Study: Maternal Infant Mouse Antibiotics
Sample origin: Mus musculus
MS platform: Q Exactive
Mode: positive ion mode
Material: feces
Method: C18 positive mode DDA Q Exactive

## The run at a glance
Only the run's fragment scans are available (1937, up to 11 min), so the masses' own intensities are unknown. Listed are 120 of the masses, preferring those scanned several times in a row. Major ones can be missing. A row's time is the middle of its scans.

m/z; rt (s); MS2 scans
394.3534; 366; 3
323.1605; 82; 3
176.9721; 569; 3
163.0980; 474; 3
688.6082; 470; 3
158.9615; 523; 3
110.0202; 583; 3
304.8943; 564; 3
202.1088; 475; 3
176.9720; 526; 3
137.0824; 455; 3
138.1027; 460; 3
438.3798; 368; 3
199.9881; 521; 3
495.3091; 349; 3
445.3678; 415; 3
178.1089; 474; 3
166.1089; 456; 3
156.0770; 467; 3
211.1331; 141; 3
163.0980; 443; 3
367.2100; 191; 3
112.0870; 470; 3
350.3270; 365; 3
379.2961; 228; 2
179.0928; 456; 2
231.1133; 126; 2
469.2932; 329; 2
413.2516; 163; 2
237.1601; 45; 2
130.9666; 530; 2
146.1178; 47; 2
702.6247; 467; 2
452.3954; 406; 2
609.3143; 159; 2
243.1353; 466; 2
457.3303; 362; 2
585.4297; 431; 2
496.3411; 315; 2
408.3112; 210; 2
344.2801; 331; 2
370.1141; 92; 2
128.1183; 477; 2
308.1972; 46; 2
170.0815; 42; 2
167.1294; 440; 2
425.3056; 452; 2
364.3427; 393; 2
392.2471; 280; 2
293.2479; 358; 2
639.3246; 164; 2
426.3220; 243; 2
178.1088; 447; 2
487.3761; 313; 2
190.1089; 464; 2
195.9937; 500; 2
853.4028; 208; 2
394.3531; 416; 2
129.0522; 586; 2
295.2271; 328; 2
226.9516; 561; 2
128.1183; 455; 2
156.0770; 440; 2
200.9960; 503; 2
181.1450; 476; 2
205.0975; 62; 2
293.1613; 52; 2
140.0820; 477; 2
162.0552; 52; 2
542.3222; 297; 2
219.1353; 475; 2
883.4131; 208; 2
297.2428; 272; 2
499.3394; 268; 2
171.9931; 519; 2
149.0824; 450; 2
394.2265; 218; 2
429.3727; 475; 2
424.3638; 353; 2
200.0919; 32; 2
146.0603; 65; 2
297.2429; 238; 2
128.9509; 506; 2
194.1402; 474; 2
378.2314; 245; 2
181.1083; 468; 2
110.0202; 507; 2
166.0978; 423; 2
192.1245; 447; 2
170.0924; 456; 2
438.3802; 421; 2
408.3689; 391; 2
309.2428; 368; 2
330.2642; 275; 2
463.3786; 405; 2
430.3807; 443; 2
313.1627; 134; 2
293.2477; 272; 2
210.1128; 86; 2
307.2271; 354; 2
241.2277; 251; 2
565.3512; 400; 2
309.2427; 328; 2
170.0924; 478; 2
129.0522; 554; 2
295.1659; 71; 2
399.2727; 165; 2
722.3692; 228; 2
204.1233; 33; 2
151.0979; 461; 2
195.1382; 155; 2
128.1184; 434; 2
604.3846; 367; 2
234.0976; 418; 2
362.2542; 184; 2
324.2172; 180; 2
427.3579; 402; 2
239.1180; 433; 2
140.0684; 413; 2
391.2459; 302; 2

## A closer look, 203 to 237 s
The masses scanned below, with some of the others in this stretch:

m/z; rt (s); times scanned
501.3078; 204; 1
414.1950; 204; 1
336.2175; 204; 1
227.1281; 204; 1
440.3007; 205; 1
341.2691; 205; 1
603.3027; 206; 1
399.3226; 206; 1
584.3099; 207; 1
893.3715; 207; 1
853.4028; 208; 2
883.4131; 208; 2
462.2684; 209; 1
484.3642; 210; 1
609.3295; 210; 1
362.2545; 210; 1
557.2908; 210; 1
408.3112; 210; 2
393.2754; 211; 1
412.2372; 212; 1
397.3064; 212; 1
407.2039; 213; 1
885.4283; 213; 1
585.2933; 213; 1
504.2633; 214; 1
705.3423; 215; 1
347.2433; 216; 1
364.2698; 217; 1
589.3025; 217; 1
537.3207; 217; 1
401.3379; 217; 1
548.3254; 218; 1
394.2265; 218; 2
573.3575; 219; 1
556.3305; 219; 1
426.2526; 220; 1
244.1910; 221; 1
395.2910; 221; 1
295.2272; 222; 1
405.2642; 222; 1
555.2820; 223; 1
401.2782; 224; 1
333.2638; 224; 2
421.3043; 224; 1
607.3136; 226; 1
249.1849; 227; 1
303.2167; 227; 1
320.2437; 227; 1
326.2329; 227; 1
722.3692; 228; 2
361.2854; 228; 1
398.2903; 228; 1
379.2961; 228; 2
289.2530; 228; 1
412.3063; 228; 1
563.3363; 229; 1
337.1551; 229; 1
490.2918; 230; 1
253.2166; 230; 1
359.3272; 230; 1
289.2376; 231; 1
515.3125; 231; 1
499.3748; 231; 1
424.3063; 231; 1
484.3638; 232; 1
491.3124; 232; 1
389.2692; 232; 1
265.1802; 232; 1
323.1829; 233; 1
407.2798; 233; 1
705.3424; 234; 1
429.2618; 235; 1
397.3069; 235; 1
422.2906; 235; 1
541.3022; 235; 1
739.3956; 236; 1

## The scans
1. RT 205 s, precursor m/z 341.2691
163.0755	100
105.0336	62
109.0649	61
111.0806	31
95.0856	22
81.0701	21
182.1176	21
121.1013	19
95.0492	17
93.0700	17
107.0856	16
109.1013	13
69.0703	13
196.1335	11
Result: C20H37O4+; most likely C20H36O4 as [M+H]+. No structure assigned. Confidence 0.93.
Annotated peaks: m/z 163.0755 C10H11O2+ | m/z 121.1013 C9H13+ | m/z 111.0806 C7H11O+ | m/z 109.1013 C8H13+ | m/z 109.0649 C7H9O+ | m/z 107.0856 C8H11+ | m/z 105.0336 C7H5O+ | m/z 95.0856 C7H11+ | m/z 95.0492 C6H7O+ | m/z 93.0700 C7H9+ | m/z 81.0701 C6H9+ | m/z 69.0703 C5H9+

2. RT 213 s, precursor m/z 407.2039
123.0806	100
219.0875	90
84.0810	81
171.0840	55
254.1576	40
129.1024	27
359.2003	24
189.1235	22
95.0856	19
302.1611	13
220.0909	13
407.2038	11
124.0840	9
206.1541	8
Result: C18H35N2O4S2+; most likely C18H34N2O4S2 as [M+H]+. No structure assigned. Confidence 0.92. Class: Carboxylic acids and derivatives.
Annotated peaks: m/z 407.2038 C18H35N2O4S2+ precursor | m/z 359.2003 C17H31N2O4S+ (CH4S lost) | m/z 302.1611 C15H28NOS2+ | m/z 254.1576 C14H24NOS+ | m/z 219.0875 C10H19OS2+ | m/z 206.1541 C13H20NO+ | m/z 189.1235 C8H17N2O3+ | m/z 171.0840 C9H15OS+ | m/z 129.1024 C6H13N2O+ | m/z 123.0806 C8H11O+ | m/z 95.0856 C7H11+ | m/z 84.0810 C5H10N+
Structure candidates for C18H34N2O4S2 [M+H]+, most likely first: CSCCC(CCCCC(=O)NCCCCC(NC(C)=O)C(=O)O)SC (in silico): 0.12 | something else: 0.88

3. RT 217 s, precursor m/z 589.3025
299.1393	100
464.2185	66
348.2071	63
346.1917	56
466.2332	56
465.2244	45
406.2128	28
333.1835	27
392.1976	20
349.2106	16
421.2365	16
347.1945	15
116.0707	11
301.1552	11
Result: C33H41N4O6+; most likely C33H40N4O6 as [M+H]+. No structure assigned. Confidence 0.95. Class: Tetrapyrroles and derivatives.
Annotated peaks: m/z 466.2332 C26H32N3O5+ | m/z 464.2185 C26H30N3O5+ | m/z 421.2365 C25H31N3O3+• | m/z 406.2128 C24H28N3O3+ | m/z 392.1976 C23H26N3O3+ | m/z 348.2071 C22H26N3O+ | m/z 346.1917 C22H24N3O+ | m/z 333.1835 C21H23N3O+• | m/z 301.1552 C17H21N2O3+ | m/z 299.1393 C17H19N2O3+ | m/z 116.0707 C5H10NO2+

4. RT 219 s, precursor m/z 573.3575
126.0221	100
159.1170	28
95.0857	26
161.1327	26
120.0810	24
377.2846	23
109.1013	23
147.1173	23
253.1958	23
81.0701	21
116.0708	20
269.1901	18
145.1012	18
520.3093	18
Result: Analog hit: Taurochenodeoxycholic acid | CC(CCC(=O)NCCS(=O)(=O)O)C1CCC2C3C(O)CC4CC(O)CCC4(C)C3CCC12C | [M+NH4]+ | delta +56.0262 | +C3H4O. That gives C29H49NO7S ([M+NH4]+). The scaffold is a hypothesis.
Annotated peaks: m/z 269.1901 C19H25O+ | m/z 161.1327 C12H17+ | m/z 159.1170 C12H15+ | m/z 147.1173 C11H15+ | m/z 145.1012 C11H13+ | m/z 126.0221 C2H8NO3S+ | m/z 109.1013 C8H13+ | m/z 95.0857 C7H11+ | m/z 81.0701 C6H9+

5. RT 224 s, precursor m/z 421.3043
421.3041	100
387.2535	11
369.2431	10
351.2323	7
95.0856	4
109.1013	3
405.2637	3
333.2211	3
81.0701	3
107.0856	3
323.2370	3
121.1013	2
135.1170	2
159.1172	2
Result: C22H42N2NaO4+; most likely C22H42N2O4 as [M+Na]+. No structure assigned. Another ion of the same compound would help confirm this. Confidence 0.86.
Annotated peaks: m/z 421.3041 C22H42N2NaO4+ precursor | m/z 159.1172 C12H15+ | m/z 135.1170 C10H15+ | m/z 121.1013 C9H13+ | m/z 109.1013 C8H13+ | m/z 107.0856 C8H11+ | m/z 95.0856 C7H11+ | m/z 81.0701 C6H9+

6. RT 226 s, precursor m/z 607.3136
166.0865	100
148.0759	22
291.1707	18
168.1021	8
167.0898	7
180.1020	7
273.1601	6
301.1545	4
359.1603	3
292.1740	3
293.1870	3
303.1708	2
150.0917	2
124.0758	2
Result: Best ion formula, uncertain: C33H43N4O7+. Confidence 0.88. Class: Tetrapyrroles and derivatives.
Annotated peaks: m/z 301.1545 C17H21N2O3+ | m/z 291.1707 C16H23N2O3+ | m/z 273.1601 C16H21N2O2+ | m/z 180.1020 C10H14NO2+ | m/z 168.1021 C9H14NO2+ | m/z 166.0865 C9H12NO2+ | m/z 148.0759 C9H10NO+

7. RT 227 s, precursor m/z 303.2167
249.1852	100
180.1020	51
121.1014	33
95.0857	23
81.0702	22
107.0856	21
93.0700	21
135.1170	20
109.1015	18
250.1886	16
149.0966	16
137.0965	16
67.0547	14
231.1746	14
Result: C16H31O5+; most likely C16H30O5 as [M+H]+. No structure assigned. Confidence 0.96. Class: Fatty Acyls.
Annotated peaks: m/z 249.1852 C16H25O2+ (3 H2O lost) | m/z 231.1746 C16H23O+ | m/z 149.0966 C10H13O+ | m/z 137.0965 C9H13O+ | m/z 135.1170 C10H15+ | m/z 121.1014 C9H13+ | m/z 109.1015 C8H13+ | m/z 107.0856 C8H11+ | m/z 95.0857 C7H11+ | m/z 93.0700 C7H9+ | m/z 81.0702 C6H9+ | m/z 67.0547 C5H7+

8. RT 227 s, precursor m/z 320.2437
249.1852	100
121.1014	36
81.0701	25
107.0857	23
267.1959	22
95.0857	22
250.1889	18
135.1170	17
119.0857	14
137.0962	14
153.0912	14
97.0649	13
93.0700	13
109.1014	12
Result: Appears at about the same time as scan 7, and together they fit one molecule, C16H30O5, as [M+H]+ there and [M+NH4]+ here. So this ion is probably C16H34NO5+.
Annotated peaks: m/z 267.1959 C16H27O3+ (2 H2O + NH3 lost) | m/z 249.1852 C16H25O2+ | m/z 153.0912 C9H13O2+ | m/z 137.0962 C9H13O+ | m/z 135.1170 C10H15+ | m/z 121.1014 C9H13+ | m/z 119.0857 C9H11+ | m/z 109.1014 C8H13+ | m/z 107.0857 C8H11+ | m/z 97.0649 C6H9O+ | m/z 95.0857 C7H11+ | m/z 93.0700 C7H9+ | m/z 81.0701 C6H9+

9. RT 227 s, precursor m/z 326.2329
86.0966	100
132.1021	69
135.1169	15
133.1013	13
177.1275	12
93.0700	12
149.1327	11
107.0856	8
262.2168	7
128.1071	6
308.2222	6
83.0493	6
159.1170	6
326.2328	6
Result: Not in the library, but it fragments like JA-L-Ile (CCC=CCC1C(=O)CCC1CC(=O)NC(C(=O)O)C(C)CC) offset by +2.0157 = +H2. Likely C18H31NO4, observed as [M+H]+. The scaffold is a hypothesis.
Annotated peaks: m/z 326.2328 C18H32NO4+ precursor | m/z 308.2222 C18H30NO3+ (H2O lost) | m/z 262.2168 C17H28NO+ (CH2O2 + H2O lost) | m/z 177.1275 C12H17O+ | m/z 149.1327 C11H17+ | m/z 135.1169 C10H15+ | m/z 133.1013 C10H13+ | m/z 132.1021 C6H14NO2+ | m/z 128.1071 C7H14NO+ | m/z 107.0856 C8H11+ | m/z 93.0700 C7H9+ | m/z 86.0966 C5H12N+ | m/z 83.0493 C5H7O+

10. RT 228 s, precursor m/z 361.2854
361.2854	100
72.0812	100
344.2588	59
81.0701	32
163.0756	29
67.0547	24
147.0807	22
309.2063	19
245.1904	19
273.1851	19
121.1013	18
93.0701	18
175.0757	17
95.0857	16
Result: Composition C22H37N2O2+; not identified further. Confidence 0.99.
Annotated peaks: m/z 361.2854 C22H37N2O2+ precursor | m/z 344.2588 C22H34NO2+ (NH3 lost) | m/z 273.1851 C18H25O2+ (C4H12N2 lost) | m/z 245.1904 C17H25O+ | m/z 175.0757 C11H11O2+ | m/z 163.0756 C10H11O2+ | m/z 147.0807 C10H11O+ | m/z 121.1013 C9H13+ | m/z 95.0857 C7H11+ | m/z 93.0701 C7H9+ | m/z 81.0701 C6H9+ | m/z 72.0812 C4H10N+ | m/z 67.0547 C5H7+

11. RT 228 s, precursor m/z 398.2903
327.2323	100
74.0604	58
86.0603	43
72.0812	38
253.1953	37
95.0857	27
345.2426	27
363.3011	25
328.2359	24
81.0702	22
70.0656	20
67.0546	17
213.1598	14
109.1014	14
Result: Composition C22H40NO5+; not identified further. Confidence 1.00. Class: Steroids and steroid derivatives.
Annotated peaks: m/z 345.2426 C22H33O3+ (2 H2O + NH3 lost) | m/z 327.2323 C22H31O2+ | m/z 253.1953 C19H25+ | m/z 109.1014 C8H13+ | m/z 95.0857 C7H11+ | m/z 81.0702 C6H9+ | m/z 67.0546 C5H7+

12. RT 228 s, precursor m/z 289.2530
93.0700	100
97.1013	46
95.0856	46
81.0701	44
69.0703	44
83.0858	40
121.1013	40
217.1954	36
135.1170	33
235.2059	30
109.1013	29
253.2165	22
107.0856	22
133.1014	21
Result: Composition C20H33O+; not identified further. Confidence 1.00. Class: Prenol lipids.
Annotated peaks: m/z 235.2059 C16H27O+ (C4H6 lost) | m/z 217.1954 C16H25+ (C4H8O lost) | m/z 135.1170 C10H15+ | m/z 133.1014 C10H13+ | m/z 121.1013 C9H13+ | m/z 109.1013 C8H13+ | m/z 107.0856 C8H11+ | m/z 97.1013 C7H13+ | m/z 95.0856 C7H11+ | m/z 93.0700 C7H9+ | m/z 83.0858 C6H11+ | m/z 81.0701 C6H9+ | m/z 69.0703 C5H9+

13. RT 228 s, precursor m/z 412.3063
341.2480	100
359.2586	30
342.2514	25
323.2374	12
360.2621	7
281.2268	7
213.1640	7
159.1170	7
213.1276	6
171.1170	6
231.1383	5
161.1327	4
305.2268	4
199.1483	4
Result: [M+NH4]+ of C23H38O5; best candidate, uncertain: Norcholic acid, CC(CC(=O)O)C1CCC2C3C(O)CC4CC(O)CCC4(C)C3CC(O)C12C. Confidence 0.53. Class: Steroids and steroid derivatives.
Annotated peaks: m/z 359.2586 C23H35O3+ (2 H2O + NH3 lost) | m/z 341.2480 C23H33O2+ | m/z 323.2374 C23H31O+ | m/z 281.2268 C21H29+ | m/z 213.1640 C16H21+ | m/z 213.1276 C15H17O+ | m/z 171.1170 C13H15+ | m/z 161.1327 C12H17+ | m/z 159.1170 C12H15+
Structure candidates for C23H38O5 [M+NH4]+, most likely first: Norcholic acid, CC(CC(=O)O)C1CCC2C3C(O)CC4CC(O)CCC4(C)C3CC(O)C12C: 0.53 | CC(CCC(=O)O)C1CCC2C1C(O)CC1C2C(O)CC2CC(O)CCC21C: 0.08 | CC(CCC(=O)O)C1CCC2C3C(O)CC4CC(O)CCC4C3CC(O)C12C: 0.05 | Noravicholic acid, CC(CC(=O)O)C1C(O)CC2C3C(O)CC4CC(O)CCC4(C)C3CCC21C: 0.04 | CC(CCC(=O)O)C1C(O)CC2C1CCC1C2C(O)CC2CC(O)CCC21C: 0.04 | something else: 0.26

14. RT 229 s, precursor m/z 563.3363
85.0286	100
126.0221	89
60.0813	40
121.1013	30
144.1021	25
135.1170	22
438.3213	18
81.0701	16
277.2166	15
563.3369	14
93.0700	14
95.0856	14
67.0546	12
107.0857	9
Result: C27H51N2O8S+; most likely C27H50N2O8S as [M+H]+. No structure assigned. Confidence 0.95.
Annotated peaks: m/z 563.3369 C27H51N2O8S+ precursor | m/z 438.3213 C25H44NO5+ | m/z 277.2166 C18H29O2+ | m/z 144.1021 C7H14NO2+ | m/z 135.1170 C10H15+ | m/z 126.0221 C2H8NO3S+ | m/z 121.1013 C9H13+ | m/z 107.0857 C8H11+ | m/z 95.0856 C7H11+ | m/z 93.0700 C7H9+ | m/z 85.0286 C4H5O2+ | m/z 81.0701 C6H9+ | m/z 67.0546 C5H7+ | m/z 60.0813 C3H10N+
Structure candidates for C27H50N2O8S [M+H]+, most likely first: C[N+](C)(C)CC(CC(=O)[O-])OC(=O)CCCCCCCC=CCCCCCCCC(=O)NCCS(=O)(=O)O (in silico): 0.19 | something else: 0.81

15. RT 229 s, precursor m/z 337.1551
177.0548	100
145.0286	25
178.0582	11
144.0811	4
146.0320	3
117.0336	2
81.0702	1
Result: Likely COc1cc(C=CC(=O)NCCc2c[nH]c3ccccc23)ccc1O (C20H20N2O3, [M+H]+). Confidence 0.76.
Annotated peaks: m/z 177.0548 C10H9O3+ feruloyl acylium | m/z 145.0286 C9H5O2+ | m/z 144.0811 C10H10N+ (*CCc1c[nH]c2ccccc12)
Structure candidates for C20H20N2O3 [M+H]+, most likely first: COc1cc(C=CC(=O)NCCc2c[nH]c3ccccc23)ccc1O: 0.76 | something else: 0.24

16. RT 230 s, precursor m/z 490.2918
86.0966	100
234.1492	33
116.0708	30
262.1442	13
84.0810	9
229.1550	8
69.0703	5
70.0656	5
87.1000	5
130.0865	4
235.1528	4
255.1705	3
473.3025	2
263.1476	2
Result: Best ion formula, uncertain: C26H40N3O6+. Confidence 0.86. Class: Carboxylic acids and derivatives.
Annotated peaks: m/z 262.1442 C15H20NO3+ | m/z 234.1492 C14H20NO2+ | m/z 229.1550 C11H21N2O3+ | m/z 130.0865 C6H12NO2+ | m/z 116.0708 C5H10NO2+ | m/z 86.0966 C5H12N+ | m/z 84.0810 C5H10N+ | m/z 70.0656 C4H8N+ | m/z 69.0703 C5H9+

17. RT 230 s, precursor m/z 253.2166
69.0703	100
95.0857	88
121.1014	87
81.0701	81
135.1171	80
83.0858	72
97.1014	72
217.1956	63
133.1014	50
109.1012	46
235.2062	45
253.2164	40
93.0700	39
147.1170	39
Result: Composition C16H29O2+; not identified further. Confidence 1.00. Class: Fatty Acyls.
Annotated peaks: m/z 253.2164 C16H29O2+ precursor | m/z 235.2062 C16H27O+ (H2O lost) | m/z 217.1956 C16H25+ (2 H2O lost) | m/z 135.1171 C10H15+ | m/z 133.1014 C10H13+ | m/z 121.1014 C9H13+ | m/z 109.1012 C8H13+ | m/z 97.1014 C7H13+ | m/z 95.0857 C7H11+ | m/z 93.0700 C7H9+ | m/z 83.0858 C6H11+ | m/z 81.0701 C6H9+ | m/z 69.0703 C5H9+

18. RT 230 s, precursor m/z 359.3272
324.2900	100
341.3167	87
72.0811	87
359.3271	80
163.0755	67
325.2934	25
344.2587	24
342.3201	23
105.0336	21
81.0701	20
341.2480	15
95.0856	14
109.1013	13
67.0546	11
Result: C20H43N2O3+; most likely C20H42N2O3 as [M+H]+. No structure assigned. Confidence 0.85.
Annotated peaks: m/z 359.3271 C20H43N2O3+ precursor | m/z 341.3167 C20H41N2O2+ (H2O lost) | m/z 324.2900 C20H38NO2+ (H2O + NH3 lost) | m/z 109.1013 C8H13+ | m/z 105.0336 C7H5O+ | m/z 95.0856 C7H11+ | m/z 81.0701 C6H9+ | m/z 72.0811 C4H10N+ | m/z 67.0546 C5H7+
Structure candidates for C20H42N2O3 [M+H]+, most likely first: NCCCCNC(=O)CCCCCCCCC(O)CCCCCCO (in silico): 0.06 | NCCCCNC(=O)CCCCCCCC(O)CCCCCCCO (in silico): 0.05 | something else: 0.89

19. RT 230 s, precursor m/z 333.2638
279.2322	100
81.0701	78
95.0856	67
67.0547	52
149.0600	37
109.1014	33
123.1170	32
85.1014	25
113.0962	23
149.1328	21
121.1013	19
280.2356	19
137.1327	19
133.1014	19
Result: C18H37O5+; most likely C18H36O5 as [M+H]+. No structure assigned. Confidence 0.98. Class: Fatty Acyls.
Annotated peaks: m/z 279.2322 C18H31O2+ (3 H2O lost) | m/z 149.1328 C11H17+ | m/z 137.1327 C10H17+ | m/z 133.1014 C10H13+ | m/z 123.1170 C9H15+ | m/z 121.1013 C9H13+ | m/z 113.0962 C7H13O+ | m/z 109.1014 C8H13+ | m/z 95.0856 C7H11+ | m/z 85.1014 C6H13+ | m/z 81.0701 C6H9+ | m/z 67.0547 C5H7+
Structure candidates for C18H36O5 [M+H]+, most likely first: CCCCCC(O)C(O)CC(O)CCCCCCCCC(=O)O (in silico): 0.05 | 9,10,13-trihydroxystearic acid, CCCCCC(O)CCC(O)C(O)CCCCCCCC(=O)O: 0.04 | 9,12,13-trihydroxyoctadecanoic acid, CCCCCC(O)C(O)CCC(O)CCCCCCCC(=O)O (in silico): 0.03 | something else: 0.88

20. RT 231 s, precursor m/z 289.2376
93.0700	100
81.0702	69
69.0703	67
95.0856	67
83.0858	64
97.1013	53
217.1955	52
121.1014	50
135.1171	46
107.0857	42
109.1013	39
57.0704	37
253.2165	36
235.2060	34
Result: C16H33O4+; most likely C16H32O4 as [M+H]+. No structure assigned. Confidence 0.98. Class: Fatty Acyls.
Annotated peaks: m/z 253.2165 C16H29O2+ (2 H2O lost) | m/z 235.2060 C16H27O+ (3 H2O lost) | m/z 217.1955 C16H25+ | m/z 135.1171 C10H15+ | m/z 121.1014 C9H13+ | m/z 109.1013 C8H13+ | m/z 107.0857 C8H11+ | m/z 97.1013 C7H13+ | m/z 95.0856 C7H11+ | m/z 93.0700 C7H9+ | m/z 83.0858 C6H11+ | m/z 81.0702 C6H9+ | m/z 69.0703 C5H9+ | m/z 57.0704 C4H9+
Structure candidates for C16H32O4 [M+H]+, most likely first: 10,16-dihydroxyhexadecanoic acid, O=C(O)CCCCCCCCC(O)CCCCCCO: 0.13 | 9,16-dihydroxy-palmitic acid, O=C(O)CCCCCCCC(O)CCCCCCCO: 0.05 | 11,16-dihydroxyhexadecanoic acid, O=C(O)CCCCCCCCCC(O)CCCCCO: 0.03 | something else: 0.79

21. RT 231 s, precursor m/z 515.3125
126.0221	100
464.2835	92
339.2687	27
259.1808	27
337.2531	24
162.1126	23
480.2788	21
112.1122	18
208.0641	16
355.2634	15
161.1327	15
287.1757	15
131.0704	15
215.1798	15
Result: Low-mass fragments fit 162.1126 C7H16NO3+, 161.1327 C12H17+, 131.0704 C6H11O3+, 112.1122 C7H14N+.

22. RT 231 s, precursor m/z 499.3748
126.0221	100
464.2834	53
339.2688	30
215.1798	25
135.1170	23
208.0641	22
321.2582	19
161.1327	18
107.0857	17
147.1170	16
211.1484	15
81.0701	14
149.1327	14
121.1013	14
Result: Best ion formula, uncertain: C27H51N2O6+. Another ion of the same compound would help confirm this. Confidence 0.63.
Annotated peaks: m/z 339.2688 C24H35O+ | m/z 321.2582 C24H33+ | m/z 215.1798 C16H23+ | m/z 211.1484 C16H19+ | m/z 161.1327 C12H17+ | m/z 149.1327 C11H17+ | m/z 147.1170 C11H15+ | m/z 135.1170 C10H15+ | m/z 121.1013 C9H13+ | m/z 107.0857 C8H11+ | m/z 81.0701 C6H9+

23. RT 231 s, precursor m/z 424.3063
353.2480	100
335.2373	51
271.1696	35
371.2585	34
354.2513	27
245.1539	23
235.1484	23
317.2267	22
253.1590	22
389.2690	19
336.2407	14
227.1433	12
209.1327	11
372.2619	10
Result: [M+NH4]+ of C24H38O5; best candidate, uncertain: 7-Ketodeoxycholic acid, CC(CCC(=O)O)C1CCC2C3C(=O)CC4CC(O)CCC4(C)C3CC(O)C12C. Confidence 0.67. Class: Steroids and steroid derivatives.
Annotated peaks: m/z 389.2690 C24H37O4+ (H2O + NH3 lost) | m/z 371.2585 C24H35O3+ (2 H2O + NH3 lost) | m/z 353.2480 C24H33O2+ | m/z 335.2373 C24H31O+ | m/z 227.1433 C16H19O+ | m/z 209.1327 C16H17+
Structure candidates for C24H38O5 [M+NH4]+, most likely first: 7-Ketodeoxycholic acid, CC(CCC(=O)O)C1CCC2C3C(=O)CC4CC(O)CCC4(C)C3CC(O)C12C: 0.67 | something else: 0.33

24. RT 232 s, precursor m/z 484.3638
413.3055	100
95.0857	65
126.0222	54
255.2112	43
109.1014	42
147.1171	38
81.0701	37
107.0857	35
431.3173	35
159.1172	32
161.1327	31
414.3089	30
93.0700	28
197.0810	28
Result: C27H50NO6+; most likely C27H46O6 as [M+NH4]+. No structure assigned. Confidence 0.95. Class: Steroids and steroid derivatives.
Annotated peaks: m/z 431.3173 C27H43O4+ (2 H2O + NH3 lost) | m/z 413.3055 C27H41O3+ | m/z 255.2112 C19H27+ | m/z 197.0810 C10H13O4+ | m/z 161.1327 C12H17+ | m/z 159.1172 C12H15+ | m/z 147.1171 C11H15+ | m/z 109.1014 C8H13+ | m/z 107.0857 C8H11+ | m/z 95.0857 C7H11+ | m/z 93.0700 C7H9+ | m/z 81.0701 C6H9+
Structure candidates for C27H46O6 [M+NH4]+, most likely first: CC(CCC(O)C(C)C1C(O)CC2C3C(O)CC4CC(O)CCC4(C)C3CCC21C)C(=O)O: 0.19 | CC(CCC(O)C(C)C(=O)O)C1C(O)CC2C3C(O)CC4CC(O)CCC4(C)C3CCC21C: 0.07 | something else: 0.74

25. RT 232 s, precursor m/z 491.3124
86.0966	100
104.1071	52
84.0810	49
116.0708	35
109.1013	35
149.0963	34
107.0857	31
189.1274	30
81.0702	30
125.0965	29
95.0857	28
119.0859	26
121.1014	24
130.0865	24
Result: Best ion formula, uncertain: C27H43N2O6+. A better scan would help confirm this. Confidence 0.76.
Annotated peaks: m/z 189.1274 C13H17O+ | m/z 149.0963 C10H13O+ | m/z 130.0865 C6H12NO2+ | m/z 125.0965 C8H13O+ | m/z 121.1014 C9H13+ | m/z 119.0859 C9H11+ | m/z 116.0708 C5H10NO2+ | m/z 109.1013 C8H13+ | m/z 107.0857 C8H11+ | m/z 104.1071 C5H14NO+ | m/z 95.0857 C7H11+ | m/z 86.0966 C5H12N+ | m/z 84.0810 C5H10N+ | m/z 81.0702 C6H9+

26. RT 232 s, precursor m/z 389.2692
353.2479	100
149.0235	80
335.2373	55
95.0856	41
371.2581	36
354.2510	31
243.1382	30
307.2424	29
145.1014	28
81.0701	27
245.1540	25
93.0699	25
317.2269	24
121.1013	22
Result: Elutes with scan 23, and together they fit one molecule, C24H38O5, as [M+NH4]+ there and [M+H-H2O]+ here. So this ion is probably C24H37O4+.
Annotated peaks: m/z 371.2581 C24H35O3+ (H2O lost) | m/z 353.2479 C24H33O2+ (2 H2O lost) | m/z 335.2373 C24H31O+ (3 H2O lost) | m/z 317.2269 C24H29+ | m/z 307.2424 C23H31+ | m/z 245.1540 C16H21O2+ | m/z 243.1382 C16H19O2+ | m/z 149.0235 C8H5O3+ | m/z 145.1014 C11H13+ | m/z 121.1013 C9H13+ | m/z 95.0856 C7H11+ | m/z 93.0699 C7H9+ | m/z 81.0701 C6H9+

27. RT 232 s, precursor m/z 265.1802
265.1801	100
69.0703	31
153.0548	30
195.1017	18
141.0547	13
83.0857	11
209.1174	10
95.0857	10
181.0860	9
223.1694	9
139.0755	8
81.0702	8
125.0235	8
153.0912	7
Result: Composition C16H25O3+; not identified further. Confidence 0.99.
Annotated peaks: m/z 265.1801 C16H25O3+ precursor | m/z 223.1694 C14H23O2+ (C2H2O lost) | m/z 209.1174 C12H17O3+ (C4H8 lost) | m/z 195.1017 C11H15O3+ (C5H10 lost) | m/z 181.0860 C10H13O3+ (C6H12 lost) | m/z 153.0912 C9H13O2+ | m/z 153.0548 C8H9O3+ | m/z 141.0547 C7H9O3+ | m/z 139.0755 C8H11O2+ | m/z 125.0235 C6H5O3+ | m/z 95.0857 C7H11+ | m/z 83.0857 C6H11+ | m/z 81.0702 C6H9+ | m/z 69.0703 C5H9+

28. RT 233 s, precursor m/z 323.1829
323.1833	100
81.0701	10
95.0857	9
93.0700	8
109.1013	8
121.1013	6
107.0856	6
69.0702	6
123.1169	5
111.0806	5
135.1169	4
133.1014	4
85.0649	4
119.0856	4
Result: C16H28NaO5+; most likely C16H28O5 as [M+Na]+. No structure assigned. Another ion of the same compound would help confirm this. Confidence 0.86.
Annotated peaks: m/z 323.1833 C16H28NaO5+ precursor | m/z 135.1169 C10H15+ | m/z 133.1014 C10H13+ | m/z 123.1169 C9H15+ | m/z 121.1013 C9H13+ | m/z 119.0856 C9H11+ | m/z 111.0806 C7H11O+ | m/z 109.1013 C8H13+ | m/z 107.0856 C8H11+ | m/z 95.0857 C7H11+ | m/z 93.0700 C7H9+ | m/z 85.0649 C5H9O+ | m/z 81.0701 C6H9+ | m/z 69.0702 C5H9+

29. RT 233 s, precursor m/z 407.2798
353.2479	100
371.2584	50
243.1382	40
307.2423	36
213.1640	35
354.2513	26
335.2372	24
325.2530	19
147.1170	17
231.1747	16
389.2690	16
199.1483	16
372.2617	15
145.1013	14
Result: Comes out with scan 23, and together they fit one molecule, C24H38O5, as [M+NH4]+ there and [M+H]+ here. From this scan alone: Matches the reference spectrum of 3-alpha-7-beta-12-keto. Formula C24H38O5, ion [M+H]+, structure CC(CCC(=O)O)C1CCC2C3C(O)CC4CC(O)CCC4(C)C3CC(=O)C12C. Regioisomers cannot be ruled out by MS2. Compound class: Lipids and lipid-like molecules > Steroids and steroid derivatives.
Annotated peaks: m/z 389.2690 C24H37O4+ (H2O lost) | m/z 371.2584 C24H35O3+ (2 H2O lost) | m/z 353.2479 C24H33O2+ (3 H2O lost) | m/z 335.2372 C24H31O+ | m/z 325.2530 C23H33O+ | m/z 307.2423 C23H31+ | m/z 231.1747 C16H23O+ | m/z 213.1640 C16H21+ | m/z 199.1483 C15H19+ | m/z 147.1170 C11H15+ | m/z 145.1013 C11H13+

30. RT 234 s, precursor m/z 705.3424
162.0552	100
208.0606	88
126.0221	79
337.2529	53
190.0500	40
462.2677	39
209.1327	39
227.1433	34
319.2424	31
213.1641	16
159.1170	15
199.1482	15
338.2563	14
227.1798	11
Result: Ranked ion formulas (unconfirmed): C36H53N2O10S+, score 0.30. Low-mass fragments fit 159.1170 C12H15+.

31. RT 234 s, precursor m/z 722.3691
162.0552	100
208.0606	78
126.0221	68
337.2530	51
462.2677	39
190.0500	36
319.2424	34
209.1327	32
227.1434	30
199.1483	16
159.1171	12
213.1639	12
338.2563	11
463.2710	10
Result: Ranked ion formulas (unconfirmed): C36H56N3O10S+, score 0.18. Low-mass fragments fit 159.1171 C12H15+.

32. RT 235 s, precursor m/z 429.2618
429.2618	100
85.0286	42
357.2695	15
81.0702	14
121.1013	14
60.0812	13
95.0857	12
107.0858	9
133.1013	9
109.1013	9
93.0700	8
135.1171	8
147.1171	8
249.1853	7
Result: Comes out with scan 29, and the two masses fit one molecule, C24H38O5, as [M+H]+ there and [M+Na]+ here. Without that clue: [M+Na]+ of C24H38O5; best candidate, uncertain: 7-Ketodeoxycholic acid, CC(CCC(=O)O)C1CCC2C3C(=O)CC4CC(O)CCC4(C)C3CC(O)C12C. Another ion of the same compound would help confirm this. Confidence 0.55.
Annotated peaks: m/z 429.2618 C24H38NaO5+ precursor | m/z 249.1853 C16H25O2+ | m/z 147.1171 C11H15+ | m/z 135.1171 C10H15+ | m/z 133.1013 C10H13+ | m/z 121.1013 C9H13+ | m/z 109.1013 C8H13+ | m/z 107.0858 C8H11+ | m/z 95.0857 C7H11+ | m/z 93.0700 C7H9+ | m/z 85.0286 C4H5O2+ | m/z 81.0702 C6H9+

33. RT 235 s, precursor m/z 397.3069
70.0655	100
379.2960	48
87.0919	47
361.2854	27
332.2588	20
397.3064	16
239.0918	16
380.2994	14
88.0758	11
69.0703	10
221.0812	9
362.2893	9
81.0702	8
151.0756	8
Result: Best ion formula, uncertain: C22H41N2O4+. Confidence 0.73.
Annotated peaks: m/z 397.3064 C22H41N2O4+ precursor | m/z 379.2960 C22H39N2O3+ (H2O lost) | m/z 361.2854 C22H37N2O2+ (2 H2O lost) | m/z 332.2588 C21H34NO2+ | m/z 151.0756 C9H11O2+ | m/z 88.0758 C4H10NO+ | m/z 87.0919 C4H11N2+ | m/z 81.0702 C6H9+ | m/z 70.0655 C4H8N+ | m/z 69.0703 C5H9+

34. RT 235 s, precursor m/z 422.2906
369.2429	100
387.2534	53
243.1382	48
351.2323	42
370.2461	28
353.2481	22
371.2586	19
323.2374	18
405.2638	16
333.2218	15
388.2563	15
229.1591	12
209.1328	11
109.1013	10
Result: Tentatively 3a-7,12-diketo-cholanic-acid, CC(CCC(=O)O)C1CCC2C3C(=O)CC4CC(O)CCC4(C)C3CC(=O)C12C or a related isomer (C24H36O5, [M+NH4]+). Confidence 0.67. Class: Steroids and steroid derivatives.
Annotated peaks: m/z 405.2638 C24H37O5+ (NH3 lost) | m/z 387.2534 C24H35O4+ (H2O + NH3 lost) | m/z 369.2429 C24H33O3+ (2 H2O + NH3 lost) | m/z 351.2323 C24H31O2+ | m/z 333.2218 C24H29O+ | m/z 323.2374 C23H31O+ | m/z 229.1591 C16H21O+ | m/z 209.1328 C16H17+ | m/z 109.1013 C8H13+
Structure candidates for C24H36O5 [M+NH4]+, most likely first: 3a-7,12-diketo-cholanic-acid, CC(CCC(=O)O)C1CCC2C3C(=O)CC4CC(O)CCC4(C)C3CC(=O)C12C: 0.44 | something else: 0.56

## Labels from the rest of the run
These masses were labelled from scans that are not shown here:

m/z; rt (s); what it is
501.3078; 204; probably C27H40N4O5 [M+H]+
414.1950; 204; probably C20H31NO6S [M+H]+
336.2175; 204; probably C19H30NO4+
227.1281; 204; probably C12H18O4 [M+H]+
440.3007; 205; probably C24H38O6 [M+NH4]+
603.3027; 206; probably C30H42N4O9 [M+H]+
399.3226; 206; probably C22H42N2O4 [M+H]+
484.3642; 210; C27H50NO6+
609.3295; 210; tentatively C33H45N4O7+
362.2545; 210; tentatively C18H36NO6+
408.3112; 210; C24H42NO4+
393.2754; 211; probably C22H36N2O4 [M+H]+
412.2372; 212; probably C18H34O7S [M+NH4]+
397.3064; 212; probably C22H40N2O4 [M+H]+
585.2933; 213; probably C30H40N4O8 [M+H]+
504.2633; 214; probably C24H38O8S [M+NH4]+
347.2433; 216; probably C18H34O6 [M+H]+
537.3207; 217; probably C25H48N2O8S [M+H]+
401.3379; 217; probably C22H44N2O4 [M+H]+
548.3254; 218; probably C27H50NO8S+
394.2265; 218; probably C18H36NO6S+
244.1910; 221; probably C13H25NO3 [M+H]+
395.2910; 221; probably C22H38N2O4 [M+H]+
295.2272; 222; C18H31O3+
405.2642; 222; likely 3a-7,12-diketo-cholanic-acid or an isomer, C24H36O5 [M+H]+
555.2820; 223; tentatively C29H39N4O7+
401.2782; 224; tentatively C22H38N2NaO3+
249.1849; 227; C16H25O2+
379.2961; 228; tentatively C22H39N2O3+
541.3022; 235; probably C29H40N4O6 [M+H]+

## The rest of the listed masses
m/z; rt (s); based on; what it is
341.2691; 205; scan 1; probably C20H36O4 [M+H]+
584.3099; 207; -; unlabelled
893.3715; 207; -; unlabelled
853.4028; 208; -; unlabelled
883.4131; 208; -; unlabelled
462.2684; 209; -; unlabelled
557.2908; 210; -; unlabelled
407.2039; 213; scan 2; probably C18H34N2O4S2 [M+H]+
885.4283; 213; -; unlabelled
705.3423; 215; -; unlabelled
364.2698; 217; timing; probably [M+NH4]+ of the molecule that gives 347.2433 (C18H34O6)
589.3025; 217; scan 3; probably C33H40N4O6 [M+H]+
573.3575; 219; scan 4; probably C29H49NO7S [M+NH4]+
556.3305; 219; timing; probably [M+H]+ of the molecule that gives 573.3575 (C29H49NO7S)
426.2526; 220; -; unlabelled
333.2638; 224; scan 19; probably C18H36O5 [M+H]+
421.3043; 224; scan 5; probably C22H42N2O4 [M+Na]+
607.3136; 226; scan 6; tentatively C33H43N4O7+
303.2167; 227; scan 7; probably C16H30O5 [M+H]+
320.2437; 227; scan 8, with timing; probably [M+NH4]+ of the molecule that gives 303.2167 (C16H30O5)
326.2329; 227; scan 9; probably C18H31NO4 [M+H]+
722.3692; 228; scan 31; unlabelled
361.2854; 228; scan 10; C22H37N2O2+
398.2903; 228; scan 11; C22H40NO5+
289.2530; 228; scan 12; C20H33O+
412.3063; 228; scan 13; tentatively Norcholic acid, C23H38O5 [M+NH4]+
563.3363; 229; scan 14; probably C27H50N2O8S [M+H]+
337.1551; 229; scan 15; likely COc1cc(C=CC(=O)NCCc2c[nH]c3ccccc23)ccc1O, C20H20N2O3 [M+H]+
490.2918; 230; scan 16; tentatively C26H40N3O6+
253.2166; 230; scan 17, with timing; probably [M+H-2H2O]+ of the molecule that gives 289.2376 (C16H32O4)
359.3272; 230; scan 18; probably C20H42N2O3 [M+H]+
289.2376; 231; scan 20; probably C16H32O4 [M+H]+
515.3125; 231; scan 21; unlabelled
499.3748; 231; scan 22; tentatively C27H51N2O6+
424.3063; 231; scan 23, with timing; tentatively 7-Ketodeoxycholic acid, C24H38O5 [M+NH4]+, though it may just be [M+NH4]+ of the molecule that gives 407.2798 (putatively 3-alpha-7-beta-12-keto)
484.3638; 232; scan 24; probably C27H46O6 [M+NH4]+
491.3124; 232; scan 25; tentatively C27H43N2O6+
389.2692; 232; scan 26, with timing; probably [M+H-H2O]+ of the molecule that gives 407.2798 (putatively 3-alpha-7-beta-12-keto)
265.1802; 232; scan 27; C16H25O3+
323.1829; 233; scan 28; probably C16H28O5 [M+Na]+
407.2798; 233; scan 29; putatively 3-alpha-7-beta-12-keto, C24H38O5 [M+H]+
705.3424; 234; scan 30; unlabelled
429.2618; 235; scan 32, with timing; tentatively 7-Ketodeoxycholic acid, C24H38O5 [M+Na]+, though it may just be [M+Na]+ of the molecule that gives 407.2798 (putatively 3-alpha-7-beta-12-keto)
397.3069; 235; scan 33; tentatively C22H41N2O4+
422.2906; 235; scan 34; tentatively 3a-7,12-diketo-cholanic-acid or an isomer, C24H36O5 [M+NH4]+
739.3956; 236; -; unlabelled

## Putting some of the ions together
- At 216 s, 2 masses probably come from one molecule, C18H34O6: 347.2433 [M+H]+ and 364.2698 [M+NH4]+.
- At 219 s, 2 masses probably come from one molecule, C29H49NO7S: 573.3575 [M+NH4]+ and 556.3305 [M+H]+.
- At 227 s, 2 masses probably come from one molecule, C16H30O5: 303.2167 [M+H]+ and 320.2437 [M+NH4]+.
- At 231 s, 2 masses probably come from one molecule, C16H32O4: 289.2376 [M+H]+ and 253.2166 [M+H-2H2O]+.
- At 233 s, 2 masses probably come from one molecule, putatively 3-alpha-7-beta-12-keto (C24H38O5): 407.2798 [M+H]+ and 389.2692 [M+H-H2O]+.